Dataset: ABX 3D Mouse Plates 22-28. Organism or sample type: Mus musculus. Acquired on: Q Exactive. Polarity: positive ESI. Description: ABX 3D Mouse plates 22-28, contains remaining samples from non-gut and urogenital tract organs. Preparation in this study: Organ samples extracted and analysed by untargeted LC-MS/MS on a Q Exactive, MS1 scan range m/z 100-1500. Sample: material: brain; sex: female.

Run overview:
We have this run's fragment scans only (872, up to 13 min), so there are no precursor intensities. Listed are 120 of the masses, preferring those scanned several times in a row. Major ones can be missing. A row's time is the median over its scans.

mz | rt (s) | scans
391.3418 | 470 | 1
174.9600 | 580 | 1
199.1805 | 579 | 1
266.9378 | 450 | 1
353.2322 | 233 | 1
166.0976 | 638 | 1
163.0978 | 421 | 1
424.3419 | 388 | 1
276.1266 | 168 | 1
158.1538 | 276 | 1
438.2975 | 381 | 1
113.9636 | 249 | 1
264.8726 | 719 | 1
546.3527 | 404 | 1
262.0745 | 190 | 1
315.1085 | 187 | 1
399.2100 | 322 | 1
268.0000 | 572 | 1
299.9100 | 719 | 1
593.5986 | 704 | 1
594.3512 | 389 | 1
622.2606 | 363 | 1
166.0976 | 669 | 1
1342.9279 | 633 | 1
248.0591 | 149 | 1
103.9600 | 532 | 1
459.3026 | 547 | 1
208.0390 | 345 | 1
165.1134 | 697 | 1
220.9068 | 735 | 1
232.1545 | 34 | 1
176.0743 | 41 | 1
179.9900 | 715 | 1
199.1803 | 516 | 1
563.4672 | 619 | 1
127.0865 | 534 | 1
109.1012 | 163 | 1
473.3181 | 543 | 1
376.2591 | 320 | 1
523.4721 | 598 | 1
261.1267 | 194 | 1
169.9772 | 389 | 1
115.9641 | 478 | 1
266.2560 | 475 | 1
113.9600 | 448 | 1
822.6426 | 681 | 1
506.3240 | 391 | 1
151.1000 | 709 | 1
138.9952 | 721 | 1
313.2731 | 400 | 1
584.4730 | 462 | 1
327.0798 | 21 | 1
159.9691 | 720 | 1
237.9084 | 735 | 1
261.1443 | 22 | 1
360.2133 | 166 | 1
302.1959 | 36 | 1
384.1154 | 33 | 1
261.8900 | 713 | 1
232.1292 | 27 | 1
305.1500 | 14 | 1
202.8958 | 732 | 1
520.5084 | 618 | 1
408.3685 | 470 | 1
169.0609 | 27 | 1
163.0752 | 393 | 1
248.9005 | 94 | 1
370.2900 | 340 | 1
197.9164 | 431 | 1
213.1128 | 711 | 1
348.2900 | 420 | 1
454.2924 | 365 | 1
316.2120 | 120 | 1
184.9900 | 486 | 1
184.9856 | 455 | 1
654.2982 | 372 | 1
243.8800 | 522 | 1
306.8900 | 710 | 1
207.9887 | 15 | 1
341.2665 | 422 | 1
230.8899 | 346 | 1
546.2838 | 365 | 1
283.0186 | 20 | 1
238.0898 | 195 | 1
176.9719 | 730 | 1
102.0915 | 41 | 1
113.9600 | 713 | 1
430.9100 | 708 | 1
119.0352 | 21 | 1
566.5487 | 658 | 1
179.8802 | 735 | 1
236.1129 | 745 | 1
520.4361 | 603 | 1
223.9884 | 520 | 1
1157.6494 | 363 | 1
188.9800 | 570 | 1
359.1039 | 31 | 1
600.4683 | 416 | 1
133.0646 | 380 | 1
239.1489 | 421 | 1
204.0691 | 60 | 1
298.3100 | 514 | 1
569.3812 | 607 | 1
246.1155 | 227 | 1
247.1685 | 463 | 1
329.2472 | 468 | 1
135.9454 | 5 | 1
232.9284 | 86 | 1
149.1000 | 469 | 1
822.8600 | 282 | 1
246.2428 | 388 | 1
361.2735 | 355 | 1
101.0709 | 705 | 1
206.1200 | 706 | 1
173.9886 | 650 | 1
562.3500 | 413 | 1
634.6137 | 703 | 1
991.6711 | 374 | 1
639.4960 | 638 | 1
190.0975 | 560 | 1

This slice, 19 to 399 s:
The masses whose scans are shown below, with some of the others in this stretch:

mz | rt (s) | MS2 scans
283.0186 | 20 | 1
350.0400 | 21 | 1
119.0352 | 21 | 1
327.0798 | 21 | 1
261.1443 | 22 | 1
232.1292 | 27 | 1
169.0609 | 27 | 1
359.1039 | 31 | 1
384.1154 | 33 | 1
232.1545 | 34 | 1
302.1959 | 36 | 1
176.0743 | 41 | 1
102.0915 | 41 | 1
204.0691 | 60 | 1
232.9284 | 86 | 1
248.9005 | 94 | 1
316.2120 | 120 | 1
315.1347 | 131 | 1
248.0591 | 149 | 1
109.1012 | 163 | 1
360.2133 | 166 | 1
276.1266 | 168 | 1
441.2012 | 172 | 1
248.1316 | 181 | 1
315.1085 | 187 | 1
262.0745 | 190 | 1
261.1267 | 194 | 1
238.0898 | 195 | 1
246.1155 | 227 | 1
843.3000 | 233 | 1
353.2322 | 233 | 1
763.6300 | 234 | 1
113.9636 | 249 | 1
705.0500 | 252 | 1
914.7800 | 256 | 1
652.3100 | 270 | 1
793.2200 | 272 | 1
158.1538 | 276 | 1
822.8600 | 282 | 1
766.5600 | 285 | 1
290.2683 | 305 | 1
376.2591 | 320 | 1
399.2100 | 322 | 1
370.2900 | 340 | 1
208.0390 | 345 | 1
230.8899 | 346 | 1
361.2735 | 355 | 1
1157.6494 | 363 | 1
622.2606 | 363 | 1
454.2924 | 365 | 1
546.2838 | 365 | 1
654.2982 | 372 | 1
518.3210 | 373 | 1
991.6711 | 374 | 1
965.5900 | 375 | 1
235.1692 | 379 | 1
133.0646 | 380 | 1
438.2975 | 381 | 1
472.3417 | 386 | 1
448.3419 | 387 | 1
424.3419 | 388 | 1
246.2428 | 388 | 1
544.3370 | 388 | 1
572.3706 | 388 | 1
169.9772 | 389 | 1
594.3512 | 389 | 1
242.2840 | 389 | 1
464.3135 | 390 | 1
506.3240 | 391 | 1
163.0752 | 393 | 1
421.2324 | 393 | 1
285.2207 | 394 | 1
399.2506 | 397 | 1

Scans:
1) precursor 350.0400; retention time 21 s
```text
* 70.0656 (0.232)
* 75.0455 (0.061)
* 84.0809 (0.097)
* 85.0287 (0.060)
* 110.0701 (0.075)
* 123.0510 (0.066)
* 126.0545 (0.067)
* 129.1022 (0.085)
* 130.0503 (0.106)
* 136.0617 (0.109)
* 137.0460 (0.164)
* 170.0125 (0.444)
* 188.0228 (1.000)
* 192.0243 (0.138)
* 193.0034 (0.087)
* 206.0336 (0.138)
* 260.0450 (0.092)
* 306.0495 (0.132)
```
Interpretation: Precursor loses CO2 to 306.0495. Ranked ion formulas (unconfirmed): C9H12N5O8S+, score 0.67. The first would be C9H11N5O8S as [M+H]+. Assuming C9H12N5O8S+: fragment formulas: 306.0495 C8H12N5O6S+, 260.0450 C7H10N5O4S+, 192.0243 C4H6N3O6+, 137.0460 C5H5N4O+, 136.0617 C5H6N5+, 130.0503 C5H8NO3+, 126.0545 C6H8NO2+, 85.0287 C4H5O2+, 84.0809 C5H10N+, 70.0656 C4H8N+. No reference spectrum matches.

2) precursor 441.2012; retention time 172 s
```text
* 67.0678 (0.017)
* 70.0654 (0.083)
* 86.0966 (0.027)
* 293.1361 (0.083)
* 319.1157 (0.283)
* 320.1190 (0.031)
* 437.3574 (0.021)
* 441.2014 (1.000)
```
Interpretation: Low-mass fragments fit 86.0966 C5H12N+, 70.0654 C4H8N+. No confident formula. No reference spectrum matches.

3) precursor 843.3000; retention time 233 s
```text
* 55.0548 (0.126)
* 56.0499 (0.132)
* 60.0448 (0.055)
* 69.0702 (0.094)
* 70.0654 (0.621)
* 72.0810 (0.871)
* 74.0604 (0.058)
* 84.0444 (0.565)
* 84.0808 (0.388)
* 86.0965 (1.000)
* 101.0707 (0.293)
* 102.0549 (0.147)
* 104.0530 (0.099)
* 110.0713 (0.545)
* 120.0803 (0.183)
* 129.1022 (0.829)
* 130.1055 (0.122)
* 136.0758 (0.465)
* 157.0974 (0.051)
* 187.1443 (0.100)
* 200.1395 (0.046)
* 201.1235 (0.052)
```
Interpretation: Low-mass fragments fit 157.0974 C7H13N2O2+, 136.0758 C8H10NO+, 129.1022 C6H13N2O+, 120.0803 C8H10N+, 110.0713 C5H8N3+, 102.0549 C4H8NO2+, 101.0707 C4H9N2O+, 86.0965 C5H12N+, 84.0808 C5H10N+, 84.0444 C4H6NO+, 74.0604 C3H8NO+, 72.0810 C4H10N+, 70.0654 C4H8N+, 69.0702 C5H9+, 60.0448 C2H6NO+, 56.0499 C3H6N+, 55.0548 C4H7+. No confident formula. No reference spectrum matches.

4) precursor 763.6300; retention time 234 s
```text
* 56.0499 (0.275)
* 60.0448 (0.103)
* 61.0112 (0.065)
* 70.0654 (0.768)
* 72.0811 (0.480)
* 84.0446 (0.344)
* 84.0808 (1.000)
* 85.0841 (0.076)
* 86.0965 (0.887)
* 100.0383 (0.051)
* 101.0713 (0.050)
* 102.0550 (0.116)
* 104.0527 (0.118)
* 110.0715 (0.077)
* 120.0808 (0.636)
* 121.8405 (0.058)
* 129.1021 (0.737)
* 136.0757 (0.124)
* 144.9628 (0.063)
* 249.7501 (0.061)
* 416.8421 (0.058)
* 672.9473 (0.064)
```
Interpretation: Low-mass fragments fit 136.0757 C8H10NO+, 129.1021 C6H13N2O+, 120.0808 C8H10N+, 110.0715 C5H8N3+, 102.0550 C4H8NO2+, 101.0713 C4H9N2O+, 86.0965 C5H12N+, 84.0808 C5H10N+, 84.0446 C4H6NO+, 72.0811 C4H10N+, 70.0654 C4H8N+, 60.0448 C2H6NO+, 56.0499 C3H6N+. No confident formula. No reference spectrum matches.

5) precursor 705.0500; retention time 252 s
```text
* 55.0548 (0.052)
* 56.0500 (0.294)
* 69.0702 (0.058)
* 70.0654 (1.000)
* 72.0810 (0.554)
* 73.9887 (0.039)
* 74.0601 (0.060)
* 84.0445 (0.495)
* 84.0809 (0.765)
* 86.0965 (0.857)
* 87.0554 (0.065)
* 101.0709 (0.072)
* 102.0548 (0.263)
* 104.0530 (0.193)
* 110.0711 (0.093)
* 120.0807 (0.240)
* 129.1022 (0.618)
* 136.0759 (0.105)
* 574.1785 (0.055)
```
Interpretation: Low-mass fragments fit 136.0759 C8H10NO+, 129.1022 C6H13N2O+, 120.0807 C8H10N+, 110.0711 C5H8N3+, 102.0548 C4H8NO2+, 101.0709 C4H9N2O+, 87.0554 C3H7N2O+, 86.0965 C5H12N+, 84.0809 C5H10N+, 84.0445 C4H6NO+, 74.0601 C3H8NO+, 72.0810 C4H10N+, 70.0654 C4H8N+, 69.0702 C5H9+, 56.0500 C3H6N+, 55.0548 C4H7+. No confident formula. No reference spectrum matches.

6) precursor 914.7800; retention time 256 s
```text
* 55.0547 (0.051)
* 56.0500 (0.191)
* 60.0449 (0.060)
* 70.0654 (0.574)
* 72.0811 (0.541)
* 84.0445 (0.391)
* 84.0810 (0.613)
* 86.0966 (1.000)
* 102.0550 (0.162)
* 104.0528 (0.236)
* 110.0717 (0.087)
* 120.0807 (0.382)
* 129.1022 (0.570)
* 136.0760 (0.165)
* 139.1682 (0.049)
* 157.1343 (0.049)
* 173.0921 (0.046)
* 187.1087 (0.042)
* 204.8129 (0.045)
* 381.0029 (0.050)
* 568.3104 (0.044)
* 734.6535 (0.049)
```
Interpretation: Low-mass fragments fit 136.0760 C8H10NO+, 129.1022 C6H13N2O+, 120.0807 C8H10N+, 102.0550 C4H8NO2+, 86.0966 C5H12N+, 84.0810 C5H10N+, 84.0445 C4H6NO+, 72.0811 C4H10N+, 70.0654 C4H8N+, 60.0449 C2H6NO+, 56.0500 C3H6N+, 55.0547 C4H7+. No confident formula. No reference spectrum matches.

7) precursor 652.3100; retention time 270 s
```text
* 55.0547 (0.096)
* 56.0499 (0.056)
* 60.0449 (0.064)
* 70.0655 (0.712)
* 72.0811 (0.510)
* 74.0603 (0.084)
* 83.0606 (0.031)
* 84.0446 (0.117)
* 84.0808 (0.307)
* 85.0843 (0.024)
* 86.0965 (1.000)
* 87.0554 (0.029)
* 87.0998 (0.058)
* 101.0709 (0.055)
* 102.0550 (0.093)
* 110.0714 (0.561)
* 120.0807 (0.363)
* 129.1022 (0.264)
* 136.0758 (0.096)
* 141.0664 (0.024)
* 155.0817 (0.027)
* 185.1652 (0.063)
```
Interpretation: Low-mass fragments fit 136.0758 C8H10NO+, 129.1022 C6H13N2O+, 120.0807 C8H10N+, 110.0714 C5H8N3+, 102.0550 C4H8NO2+, 101.0709 C4H9N2O+, 86.0965 C5H12N+, 84.0808 C5H10N+, 84.0446 C4H6NO+, 74.0603 C3H8NO+, 72.0811 C4H10N+, 70.0655 C4H8N+, 60.0449 C2H6NO+, 56.0499 C3H6N+, 55.0547 C4H7+. No confident formula. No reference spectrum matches.

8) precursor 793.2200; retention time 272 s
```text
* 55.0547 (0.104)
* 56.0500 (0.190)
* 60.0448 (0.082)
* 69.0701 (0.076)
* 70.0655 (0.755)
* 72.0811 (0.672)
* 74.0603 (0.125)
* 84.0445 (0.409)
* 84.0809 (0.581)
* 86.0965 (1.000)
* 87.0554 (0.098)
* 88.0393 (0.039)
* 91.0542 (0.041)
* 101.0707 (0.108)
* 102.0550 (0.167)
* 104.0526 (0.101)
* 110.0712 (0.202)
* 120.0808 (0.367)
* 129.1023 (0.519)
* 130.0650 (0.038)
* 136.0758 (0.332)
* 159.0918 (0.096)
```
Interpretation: Low-mass fragments fit 159.0918 C10H11N2+, 136.0758 C8H10NO+, 129.1023 C6H13N2O+, 120.0808 C8H10N+, 110.0712 C5H8N3+, 102.0550 C4H8NO2+, 101.0707 C4H9N2O+, 87.0554 C3H7N2O+, 86.0965 C5H12N+, 84.0809 C5H10N+, 84.0445 C4H6NO+, 74.0603 C3H8NO+, 72.0811 C4H10N+, 70.0655 C4H8N+, 69.0701 C5H9+, 60.0448 C2H6NO+, 56.0500 C3H6N+, 55.0547 C4H7+. No confident formula. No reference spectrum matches.

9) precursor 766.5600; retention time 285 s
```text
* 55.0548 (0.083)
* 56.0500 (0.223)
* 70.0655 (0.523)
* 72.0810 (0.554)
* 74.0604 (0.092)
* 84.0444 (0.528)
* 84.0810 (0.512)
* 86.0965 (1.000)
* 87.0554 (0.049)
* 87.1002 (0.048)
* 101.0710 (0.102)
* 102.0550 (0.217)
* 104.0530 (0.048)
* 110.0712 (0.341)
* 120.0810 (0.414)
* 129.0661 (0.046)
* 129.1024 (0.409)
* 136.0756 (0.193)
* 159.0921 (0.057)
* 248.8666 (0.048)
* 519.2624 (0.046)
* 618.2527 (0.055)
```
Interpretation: Low-mass fragments fit 159.0921 C10H11N2+, 136.0756 C8H10NO+, 129.1024 C6H13N2O+, 120.0810 C8H10N+, 110.0712 C5H8N3+, 102.0550 C4H8NO2+, 101.0710 C4H9N2O+, 86.0965 C5H12N+, 84.0810 C5H10N+, 84.0444 C4H6NO+, 74.0604 C3H8NO+, 72.0810 C4H10N+, 70.0655 C4H8N+, 56.0500 C3H6N+, 55.0548 C4H7+. No confident formula. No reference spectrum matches.

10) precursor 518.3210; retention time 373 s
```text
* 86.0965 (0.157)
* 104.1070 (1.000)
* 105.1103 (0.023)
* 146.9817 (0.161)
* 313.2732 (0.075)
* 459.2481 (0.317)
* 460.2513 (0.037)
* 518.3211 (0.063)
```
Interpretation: [M+Na]+ of LPC 16:0, C24H50NO7P; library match, given at the level the spectrum supports.
Fragment ions:
518.3211 = precursor
459.2481 = C21H41NaO7P+
313.2732 = C19H37O3+
146.9817 = C2H5NaO4P+
104.1070 = C5H14NO+
86.0965 = C5H12N+

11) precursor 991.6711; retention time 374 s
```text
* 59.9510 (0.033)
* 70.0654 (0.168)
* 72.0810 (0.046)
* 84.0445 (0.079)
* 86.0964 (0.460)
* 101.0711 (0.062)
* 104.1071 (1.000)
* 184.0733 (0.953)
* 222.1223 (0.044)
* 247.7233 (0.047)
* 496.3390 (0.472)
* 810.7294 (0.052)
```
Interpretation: Elutes with scan 10, and the two masses fit one molecule, C24H50NO7P, as [M+Na]+ there and [2M+H]+ here. So this ion is probably C48H101N2O14P2+.
Fragment ions:
496.3390 = C24H51NO7P+
184.0733 = C5H15NO4P+
104.1071 = C5H14NO+
101.0711 = C4H9N2O+
86.0964 = C5H12N+
84.0445 = C4H6NO+
72.0810 = C4H10N+
70.0654 = C4H8N+

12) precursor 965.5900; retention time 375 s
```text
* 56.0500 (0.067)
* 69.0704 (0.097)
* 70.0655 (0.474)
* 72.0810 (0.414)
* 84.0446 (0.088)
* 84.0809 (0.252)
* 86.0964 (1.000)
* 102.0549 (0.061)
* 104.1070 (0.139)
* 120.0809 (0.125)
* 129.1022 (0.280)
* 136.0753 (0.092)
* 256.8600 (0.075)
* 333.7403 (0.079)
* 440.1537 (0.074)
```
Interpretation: Low-mass fragments fit 129.1022 C6H13N2O+, 120.0809 C8H10N+, 104.1070 C5H14NO+, 102.0549 C4H8NO2+, 86.0964 C5H12N+, 84.0809 C5H10N+, 84.0446 C4H6NO+, 72.0810 C4H10N+, 70.0655 C4H8N+, 69.0704 C5H9+, 56.0500 C3H6N+. No confident formula. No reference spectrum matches.

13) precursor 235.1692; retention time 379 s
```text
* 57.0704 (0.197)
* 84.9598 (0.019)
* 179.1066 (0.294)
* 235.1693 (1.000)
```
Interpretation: Likely formula C15H22O2 ([M+H]+, ion C15H23O2+). (p = 0.97).
Fragment ions:
235.1693 = precursor
179.1066 = C11H15O2+
57.0704 = C4H9+
Possible structures for C15H22O2 [M+H]+ (probability):
44% 3,5-Ditert-butyl-4-hydroxybenzaldehyde, CC(C)(C)c1cc(C=O)cc(C(C)(C)C)c1O
12% 3,5-Di-tert-butylsalicylaldehyde, CC(C)(C)c1cc(C=O)c(O)c(C(C)(C)C)c1
5% 5-tert-butyl-2,2,7-trimethyl-3H-1-benzofuran-6-ol, Cc1c(O)c(C(C)(C)C)cc2c1OC(C)(C)C2
39% other

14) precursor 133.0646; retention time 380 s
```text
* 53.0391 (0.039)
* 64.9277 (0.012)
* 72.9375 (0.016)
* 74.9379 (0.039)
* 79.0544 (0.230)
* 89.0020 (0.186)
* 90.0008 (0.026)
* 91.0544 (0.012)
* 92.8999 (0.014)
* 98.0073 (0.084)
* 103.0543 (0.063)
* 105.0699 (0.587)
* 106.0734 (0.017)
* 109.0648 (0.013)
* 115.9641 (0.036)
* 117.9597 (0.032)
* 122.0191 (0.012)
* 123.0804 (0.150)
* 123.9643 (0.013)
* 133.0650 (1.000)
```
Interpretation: Ion formula C9H9O+; adduct and structure open. (p = 1.00).
Fragment ions:
133.0650 = precursor
105.0699 = C8H9+
103.0543 = C8H7+
79.0544 = C6H7+
53.0391 = C4H5+

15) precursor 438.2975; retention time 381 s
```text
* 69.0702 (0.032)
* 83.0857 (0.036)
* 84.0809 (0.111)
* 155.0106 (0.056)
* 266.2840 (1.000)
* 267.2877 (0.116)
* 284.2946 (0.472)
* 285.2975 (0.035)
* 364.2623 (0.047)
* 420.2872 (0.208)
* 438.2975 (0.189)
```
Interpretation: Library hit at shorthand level: LPE O-16:1 | C21H44NO6P | [M+H]+. The chain is known only by its carbons and double bonds.
Fragment ions:
438.2975 = precursor
420.2872 = C21H43NO5P+
364.2623 = C18H39NO4P+
284.2946 = C18H38NO+
266.2840 = C18H36N+
155.0106 = C3H8O5P+
84.0809 = C5H10N+
83.0857 = C6H11+

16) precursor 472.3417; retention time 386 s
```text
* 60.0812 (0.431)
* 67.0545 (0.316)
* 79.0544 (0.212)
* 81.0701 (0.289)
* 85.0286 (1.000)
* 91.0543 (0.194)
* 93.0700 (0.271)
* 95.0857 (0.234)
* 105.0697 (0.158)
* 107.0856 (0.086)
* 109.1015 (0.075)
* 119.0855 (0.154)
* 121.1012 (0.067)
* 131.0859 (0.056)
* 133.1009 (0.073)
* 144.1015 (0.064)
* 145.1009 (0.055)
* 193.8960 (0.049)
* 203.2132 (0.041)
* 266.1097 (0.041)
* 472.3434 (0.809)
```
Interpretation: Ion formula C29H46NO4+; adduct and structure open. (p = 1.00). Likely class: Fatty Acyls.
Fragment ions:
472.3434 = precursor
145.1009 = C11H13+
144.1015 = C7H14NO2+
133.1009 = C10H13+
131.0859 = C10H11+
121.1012 = C9H13+
119.0855 = C9H11+
109.1015 = C8H13+
107.0856 = C8H11+
105.0697 = C8H9+
95.0857 = C7H11+
93.0700 = C7H9+
91.0543 = C7H7+
85.0286 = C4H5O2+
81.0701 = C6H9+
79.0544 = C6H7+
67.0545 = C5H7+
60.0812 = C3H10N+

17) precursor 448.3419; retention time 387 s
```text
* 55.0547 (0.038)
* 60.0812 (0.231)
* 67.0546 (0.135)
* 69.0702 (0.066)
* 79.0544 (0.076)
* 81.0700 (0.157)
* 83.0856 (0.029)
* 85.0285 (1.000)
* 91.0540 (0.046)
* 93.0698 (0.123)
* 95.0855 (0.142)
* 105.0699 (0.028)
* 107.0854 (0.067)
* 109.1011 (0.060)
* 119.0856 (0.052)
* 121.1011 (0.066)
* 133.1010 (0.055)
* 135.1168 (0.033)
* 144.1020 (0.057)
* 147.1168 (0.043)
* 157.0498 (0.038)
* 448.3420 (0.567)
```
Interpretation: Lipid CAR 20:4 (C27H45NO4, [M+H]+), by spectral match. The chain is known only by its carbons and double bonds.
Fragment ions:
448.3420 = precursor
157.0498 = C7H9O4+
147.1168 = C11H15+
144.1020 = C7H14NO2+
135.1168 = C10H15+
133.1010 = C10H13+
121.1011 = C9H13+
119.0856 = C9H11+
109.1011 = C8H13+
107.0854 = C8H11+
105.0699 = C8H9+
95.0855 = C7H11+
93.0698 = C7H9+
91.0540 = C7H7+
85.0285 = C4H5O2+
83.0856 = C6H11+
81.0700 = C6H9+
79.0544 = C6H7+
69.0702 = C5H9+
67.0546 = C5H7+
60.0812 = C3H10N+
55.0547 = C4H7+

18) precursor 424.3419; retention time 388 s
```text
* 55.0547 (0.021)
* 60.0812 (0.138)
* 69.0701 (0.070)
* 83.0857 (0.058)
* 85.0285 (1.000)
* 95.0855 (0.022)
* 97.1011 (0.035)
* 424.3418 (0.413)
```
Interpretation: Ion formula C25H46NO4+; adduct and structure open. (p = 1.00). Likely class: Fatty Acyls.
Fragment ions:
424.3418 = precursor
85.0285 = C4H5O2+
83.0857 = C6H11+
69.0701 = C5H9+
60.0812 = C3H10N+

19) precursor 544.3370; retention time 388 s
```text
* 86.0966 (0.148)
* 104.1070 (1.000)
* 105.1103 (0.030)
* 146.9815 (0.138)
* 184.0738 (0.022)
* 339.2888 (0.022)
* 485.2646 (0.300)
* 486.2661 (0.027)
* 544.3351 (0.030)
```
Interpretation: C26H52NO7P, seen as [M+Na]+: LPC 18:1.
Fragment ions:
544.3351 = precursor
485.2646 = C23H43NaO7P+
339.2888 = C21H39O3+
146.9815 = C2H5NaO4P+
104.1070 = C5H14NO+
86.0966 = C5H12N+

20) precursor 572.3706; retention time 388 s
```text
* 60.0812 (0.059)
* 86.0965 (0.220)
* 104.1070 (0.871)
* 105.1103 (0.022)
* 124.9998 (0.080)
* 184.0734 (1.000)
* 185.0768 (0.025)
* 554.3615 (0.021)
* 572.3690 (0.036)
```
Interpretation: Lipid: LPC 22:4 (C30H54NO7P, [M+H]+).
Fragment ions:
572.3690 = precursor
184.0734 = C5H15NO4P+
124.9998 = C2H6O4P+
104.1070 = C5H14NO+
86.0965 = C5H12N+
60.0812 = C3H10N+

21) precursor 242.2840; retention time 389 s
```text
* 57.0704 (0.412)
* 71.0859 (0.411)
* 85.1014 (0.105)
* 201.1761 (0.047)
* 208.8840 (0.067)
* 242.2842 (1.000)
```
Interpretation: Ion formula C16H36N+; adduct and structure open. (p = 1.00).
Fragment ions:
242.2842 = precursor
85.1014 = C6H13+
71.0859 = C5H11+
57.0704 = C4H9+

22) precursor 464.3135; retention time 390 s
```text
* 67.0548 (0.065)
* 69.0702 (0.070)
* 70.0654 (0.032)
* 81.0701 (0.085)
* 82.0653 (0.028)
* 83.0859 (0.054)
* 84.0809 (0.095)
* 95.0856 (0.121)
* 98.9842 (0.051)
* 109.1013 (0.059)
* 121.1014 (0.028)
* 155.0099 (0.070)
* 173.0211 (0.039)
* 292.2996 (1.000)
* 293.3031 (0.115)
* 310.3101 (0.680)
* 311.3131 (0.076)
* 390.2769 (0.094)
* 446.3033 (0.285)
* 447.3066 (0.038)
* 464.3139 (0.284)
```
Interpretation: Likely formula C23H46NO6P ([M+H]+, ion C23H47NO6P+). (p = 0.98).
Fragment ions:
464.3139 = precursor
446.3033 = C23H45NO5P+
390.2769 = C20H41NO4P+
310.3101 = C20H40NO+
292.2996 = C20H38N+
155.0099 = C3H8O5P+
109.1013 = C8H13+
98.9842 = H4O4P+
95.0856 = C7H11+
84.0809 = C5H10N+
83.0859 = C6H11+
81.0701 = C6H9+
69.0702 = C5H9+
67.0548 = C5H7+
Possible structures for C23H46NO6P [M+H]+ (probability):
13% CCCCCC=CCC=CCCCCCCCCNCCOP(=O)(O)OCC(O)CO (in silico)
87% other

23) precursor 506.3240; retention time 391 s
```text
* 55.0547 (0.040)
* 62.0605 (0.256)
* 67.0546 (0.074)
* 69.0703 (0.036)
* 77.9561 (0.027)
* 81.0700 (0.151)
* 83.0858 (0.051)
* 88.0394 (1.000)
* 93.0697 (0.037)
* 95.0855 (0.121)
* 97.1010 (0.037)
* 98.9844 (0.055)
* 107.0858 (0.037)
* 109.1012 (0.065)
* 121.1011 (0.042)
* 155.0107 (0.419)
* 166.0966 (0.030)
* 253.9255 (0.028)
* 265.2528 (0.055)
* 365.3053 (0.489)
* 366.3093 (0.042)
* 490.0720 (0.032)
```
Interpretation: [M+H]+ of LPE 20:2, C25H48NO7P (rule-based lipid annotation).
Fragment ions:
365.3053 = C23H41O3+
265.2528 = C18H33O+
155.0107 = C3H8O5P+
121.1011 = C9H13+
109.1012 = C8H13+
98.9844 = H4O4P+
95.0855 = C7H11+
88.0394 = C3H6NO2+
83.0858 = C6H11+
81.0700 = C6H9+
67.0546 = C5H7+
62.0605 = C2H8NO+
55.0547 = C4H7+

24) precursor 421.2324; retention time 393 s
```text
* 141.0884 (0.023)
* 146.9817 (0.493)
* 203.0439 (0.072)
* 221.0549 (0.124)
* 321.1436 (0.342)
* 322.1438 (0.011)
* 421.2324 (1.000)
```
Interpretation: Likely formula C18H39O7P ([M+Na]+, ion C18H39NaO7P+). (p = 1.00).
Fragment ions:
421.2324 = precursor
321.1436 = C12H27NaO6P+
221.0549 = C6H15NaO5P+
203.0439 = C6H13NaO4P+
146.9817 = C2H5NaO4P+
141.0884 = C6H14NaO2+
Possible structures for C18H39O7P [M+Na]+ (probability):
17% Tri(butoxyethyl)phosphate, CCCCOCCOP(=O)(OCCOCCCC)OCCOCCCC
83% other

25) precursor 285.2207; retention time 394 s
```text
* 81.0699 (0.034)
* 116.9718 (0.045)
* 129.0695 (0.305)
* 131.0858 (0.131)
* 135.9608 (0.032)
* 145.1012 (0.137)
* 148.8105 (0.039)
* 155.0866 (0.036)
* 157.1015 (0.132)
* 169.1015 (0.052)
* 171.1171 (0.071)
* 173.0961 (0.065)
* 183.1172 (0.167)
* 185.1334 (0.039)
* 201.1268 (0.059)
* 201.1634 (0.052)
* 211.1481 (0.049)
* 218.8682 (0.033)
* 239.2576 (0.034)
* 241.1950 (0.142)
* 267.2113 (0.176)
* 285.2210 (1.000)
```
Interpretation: Ion formula C20H29O+; adduct and structure open. (p = 1.00).
Fragment ions:
285.2210 = precursor
267.2113 = C20H27+
241.1950 = C18H25+
211.1481 = C16H19+
201.1634 = C15H21+
201.1268 = C14H17O+
185.1334 = C14H17+
183.1172 = C14H15+
173.0961 = C12H13O+
171.1171 = C13H15+
169.1015 = C13H13+
157.1015 = C12H13+
145.1012 = C11H13+
131.0858 = C10H11+
129.0695 = C10H9+
81.0699 = C6H9+

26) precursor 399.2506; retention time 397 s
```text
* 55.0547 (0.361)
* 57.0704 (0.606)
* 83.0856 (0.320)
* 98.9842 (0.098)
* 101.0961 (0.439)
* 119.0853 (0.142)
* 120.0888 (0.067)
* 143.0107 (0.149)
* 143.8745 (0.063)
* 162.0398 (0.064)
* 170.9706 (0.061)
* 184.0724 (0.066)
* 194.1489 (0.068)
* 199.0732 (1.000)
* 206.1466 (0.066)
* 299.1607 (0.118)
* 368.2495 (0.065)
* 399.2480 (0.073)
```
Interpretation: Elutes with scan 24, and together they fit one molecule, C18H39O7P, as [M+Na]+ there and [M+H]+ here. C18H39O7P, seen as [M+H]+; assigned to Tri(butoxyethyl)phosphate, CCCCOCCOP(=O)(OCCOCCCC)OCCOCCCC. (p = 0.95).
Fragment ions:
399.2480 = precursor
299.1607 = C12H28O6P+ (*OP(=O)(OCCOCCCC)OCCOCCCC)
199.0732 = C6H16O5P+
143.0107 = C2H8O5P+
119.0853 = C9H11+
101.0961 = C6H13O+ (*CCOCCCC)
98.9842 = H4O4P+
83.0856 = C6H11+
57.0704 = C4H9+ (*CCCC)
55.0547 = C4H7+
Possible structures for C18H39O7P [M+H]+ (probability):
95% Tri(butoxyethyl)phosphate, CCCCOCCOP(=O)(OCCOCCCC)OCCOCCCC
5% other

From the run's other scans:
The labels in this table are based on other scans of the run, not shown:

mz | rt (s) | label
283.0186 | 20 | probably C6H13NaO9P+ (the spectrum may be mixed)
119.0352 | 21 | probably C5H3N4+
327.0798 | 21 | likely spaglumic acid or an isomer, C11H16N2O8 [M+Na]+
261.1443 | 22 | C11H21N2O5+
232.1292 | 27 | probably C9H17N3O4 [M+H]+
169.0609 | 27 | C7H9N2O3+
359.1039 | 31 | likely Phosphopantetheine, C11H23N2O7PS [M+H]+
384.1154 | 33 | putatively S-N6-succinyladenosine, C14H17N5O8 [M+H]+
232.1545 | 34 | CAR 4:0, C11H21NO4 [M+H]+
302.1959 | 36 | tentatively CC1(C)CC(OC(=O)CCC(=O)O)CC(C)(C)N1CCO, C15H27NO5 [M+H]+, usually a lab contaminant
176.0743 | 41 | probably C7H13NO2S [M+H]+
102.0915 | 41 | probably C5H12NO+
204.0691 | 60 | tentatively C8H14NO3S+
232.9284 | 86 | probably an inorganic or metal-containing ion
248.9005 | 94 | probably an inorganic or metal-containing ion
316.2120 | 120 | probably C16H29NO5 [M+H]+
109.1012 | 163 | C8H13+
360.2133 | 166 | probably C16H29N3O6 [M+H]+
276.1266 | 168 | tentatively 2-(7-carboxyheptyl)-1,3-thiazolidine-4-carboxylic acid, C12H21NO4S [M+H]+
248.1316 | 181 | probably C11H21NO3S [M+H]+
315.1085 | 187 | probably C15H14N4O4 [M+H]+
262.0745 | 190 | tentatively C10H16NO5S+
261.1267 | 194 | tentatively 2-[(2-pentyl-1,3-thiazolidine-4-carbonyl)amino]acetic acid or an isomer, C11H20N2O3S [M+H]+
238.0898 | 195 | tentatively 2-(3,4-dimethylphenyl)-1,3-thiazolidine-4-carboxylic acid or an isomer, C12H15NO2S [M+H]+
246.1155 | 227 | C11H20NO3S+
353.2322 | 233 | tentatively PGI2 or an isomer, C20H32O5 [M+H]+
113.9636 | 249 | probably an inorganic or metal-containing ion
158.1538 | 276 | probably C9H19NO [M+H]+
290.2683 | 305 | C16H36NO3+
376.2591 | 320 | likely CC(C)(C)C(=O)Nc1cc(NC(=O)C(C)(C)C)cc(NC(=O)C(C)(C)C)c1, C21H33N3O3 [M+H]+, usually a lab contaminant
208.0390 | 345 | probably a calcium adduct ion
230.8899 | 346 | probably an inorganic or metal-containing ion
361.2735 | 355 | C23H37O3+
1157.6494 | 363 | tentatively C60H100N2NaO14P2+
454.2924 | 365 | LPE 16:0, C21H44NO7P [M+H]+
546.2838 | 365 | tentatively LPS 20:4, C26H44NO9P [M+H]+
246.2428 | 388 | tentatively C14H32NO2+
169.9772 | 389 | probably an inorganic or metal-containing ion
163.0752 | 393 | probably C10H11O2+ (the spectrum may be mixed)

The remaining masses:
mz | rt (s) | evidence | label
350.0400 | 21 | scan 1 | unlabelled
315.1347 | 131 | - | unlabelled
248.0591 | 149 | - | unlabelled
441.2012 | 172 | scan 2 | unlabelled
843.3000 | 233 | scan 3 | unlabelled
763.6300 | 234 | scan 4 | unlabelled
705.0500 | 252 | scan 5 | unlabelled
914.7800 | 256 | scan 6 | unlabelled
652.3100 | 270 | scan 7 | unlabelled
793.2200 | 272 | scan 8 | unlabelled
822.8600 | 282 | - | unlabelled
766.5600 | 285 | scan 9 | unlabelled
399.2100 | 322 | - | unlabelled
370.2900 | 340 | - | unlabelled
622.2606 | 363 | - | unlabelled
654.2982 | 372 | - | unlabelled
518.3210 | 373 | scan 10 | putatively LPC 16:0, C24H50NO7P [M+Na]+
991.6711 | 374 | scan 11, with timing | probably [2M+H]+ of the molecule that gives 518.3210 (putatively LPC 16:0)
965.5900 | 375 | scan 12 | unlabelled
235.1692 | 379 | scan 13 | probably C15H22O2 [M+H]+
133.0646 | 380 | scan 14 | C9H9O+
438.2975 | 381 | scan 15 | putatively LPE O-16:1, C21H44NO6P [M+H]+
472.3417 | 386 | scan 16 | C29H46NO4+
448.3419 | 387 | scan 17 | putatively CAR 20:4, C27H45NO4 [M+H]+
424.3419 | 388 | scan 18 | C25H46NO4+
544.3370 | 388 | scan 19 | putatively LPC 18:1, C26H52NO7P [M+Na]+
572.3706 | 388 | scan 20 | LPC 22:4, C30H54NO7P [M+H]+
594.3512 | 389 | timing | probably [M+Na]+ of the molecule that gives 572.3706 (LPC 22:4)
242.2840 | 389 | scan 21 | C16H36N+
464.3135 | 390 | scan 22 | probably C23H46NO6P [M+H]+
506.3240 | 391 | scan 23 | LPE 20:2, C25H48NO7P [M+H]+
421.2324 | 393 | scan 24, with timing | probably [M+Na]+ of the molecule that gives 399.2506 (Tri(butoxyethyl)phosphate), usually a lab contaminant
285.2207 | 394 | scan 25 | C20H29O+
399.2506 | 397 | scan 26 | Tri(butoxyethyl)phosphate, C18H39O7P [M+H]+, usually a lab contaminant

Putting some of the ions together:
- At 373 s, 2 masses probably come from one molecule, putatively LPC 16:0 (C24H50NO7P): 518.3210 [M+Na]+ and 991.6711 [2M+H]+.
- At 388 s, 2 masses probably come from one molecule, LPC 22:4 (C30H54NO7P): 572.3706 [M+H]+ and 594.3512 [M+Na]+.
- At 397 s, 2 masses probably come from one molecule, Tri(butoxyethyl)phosphate (C18H39O7P), usually a lab contaminant: 399.2506 [M+H]+ and 421.2324 [M+Na]+.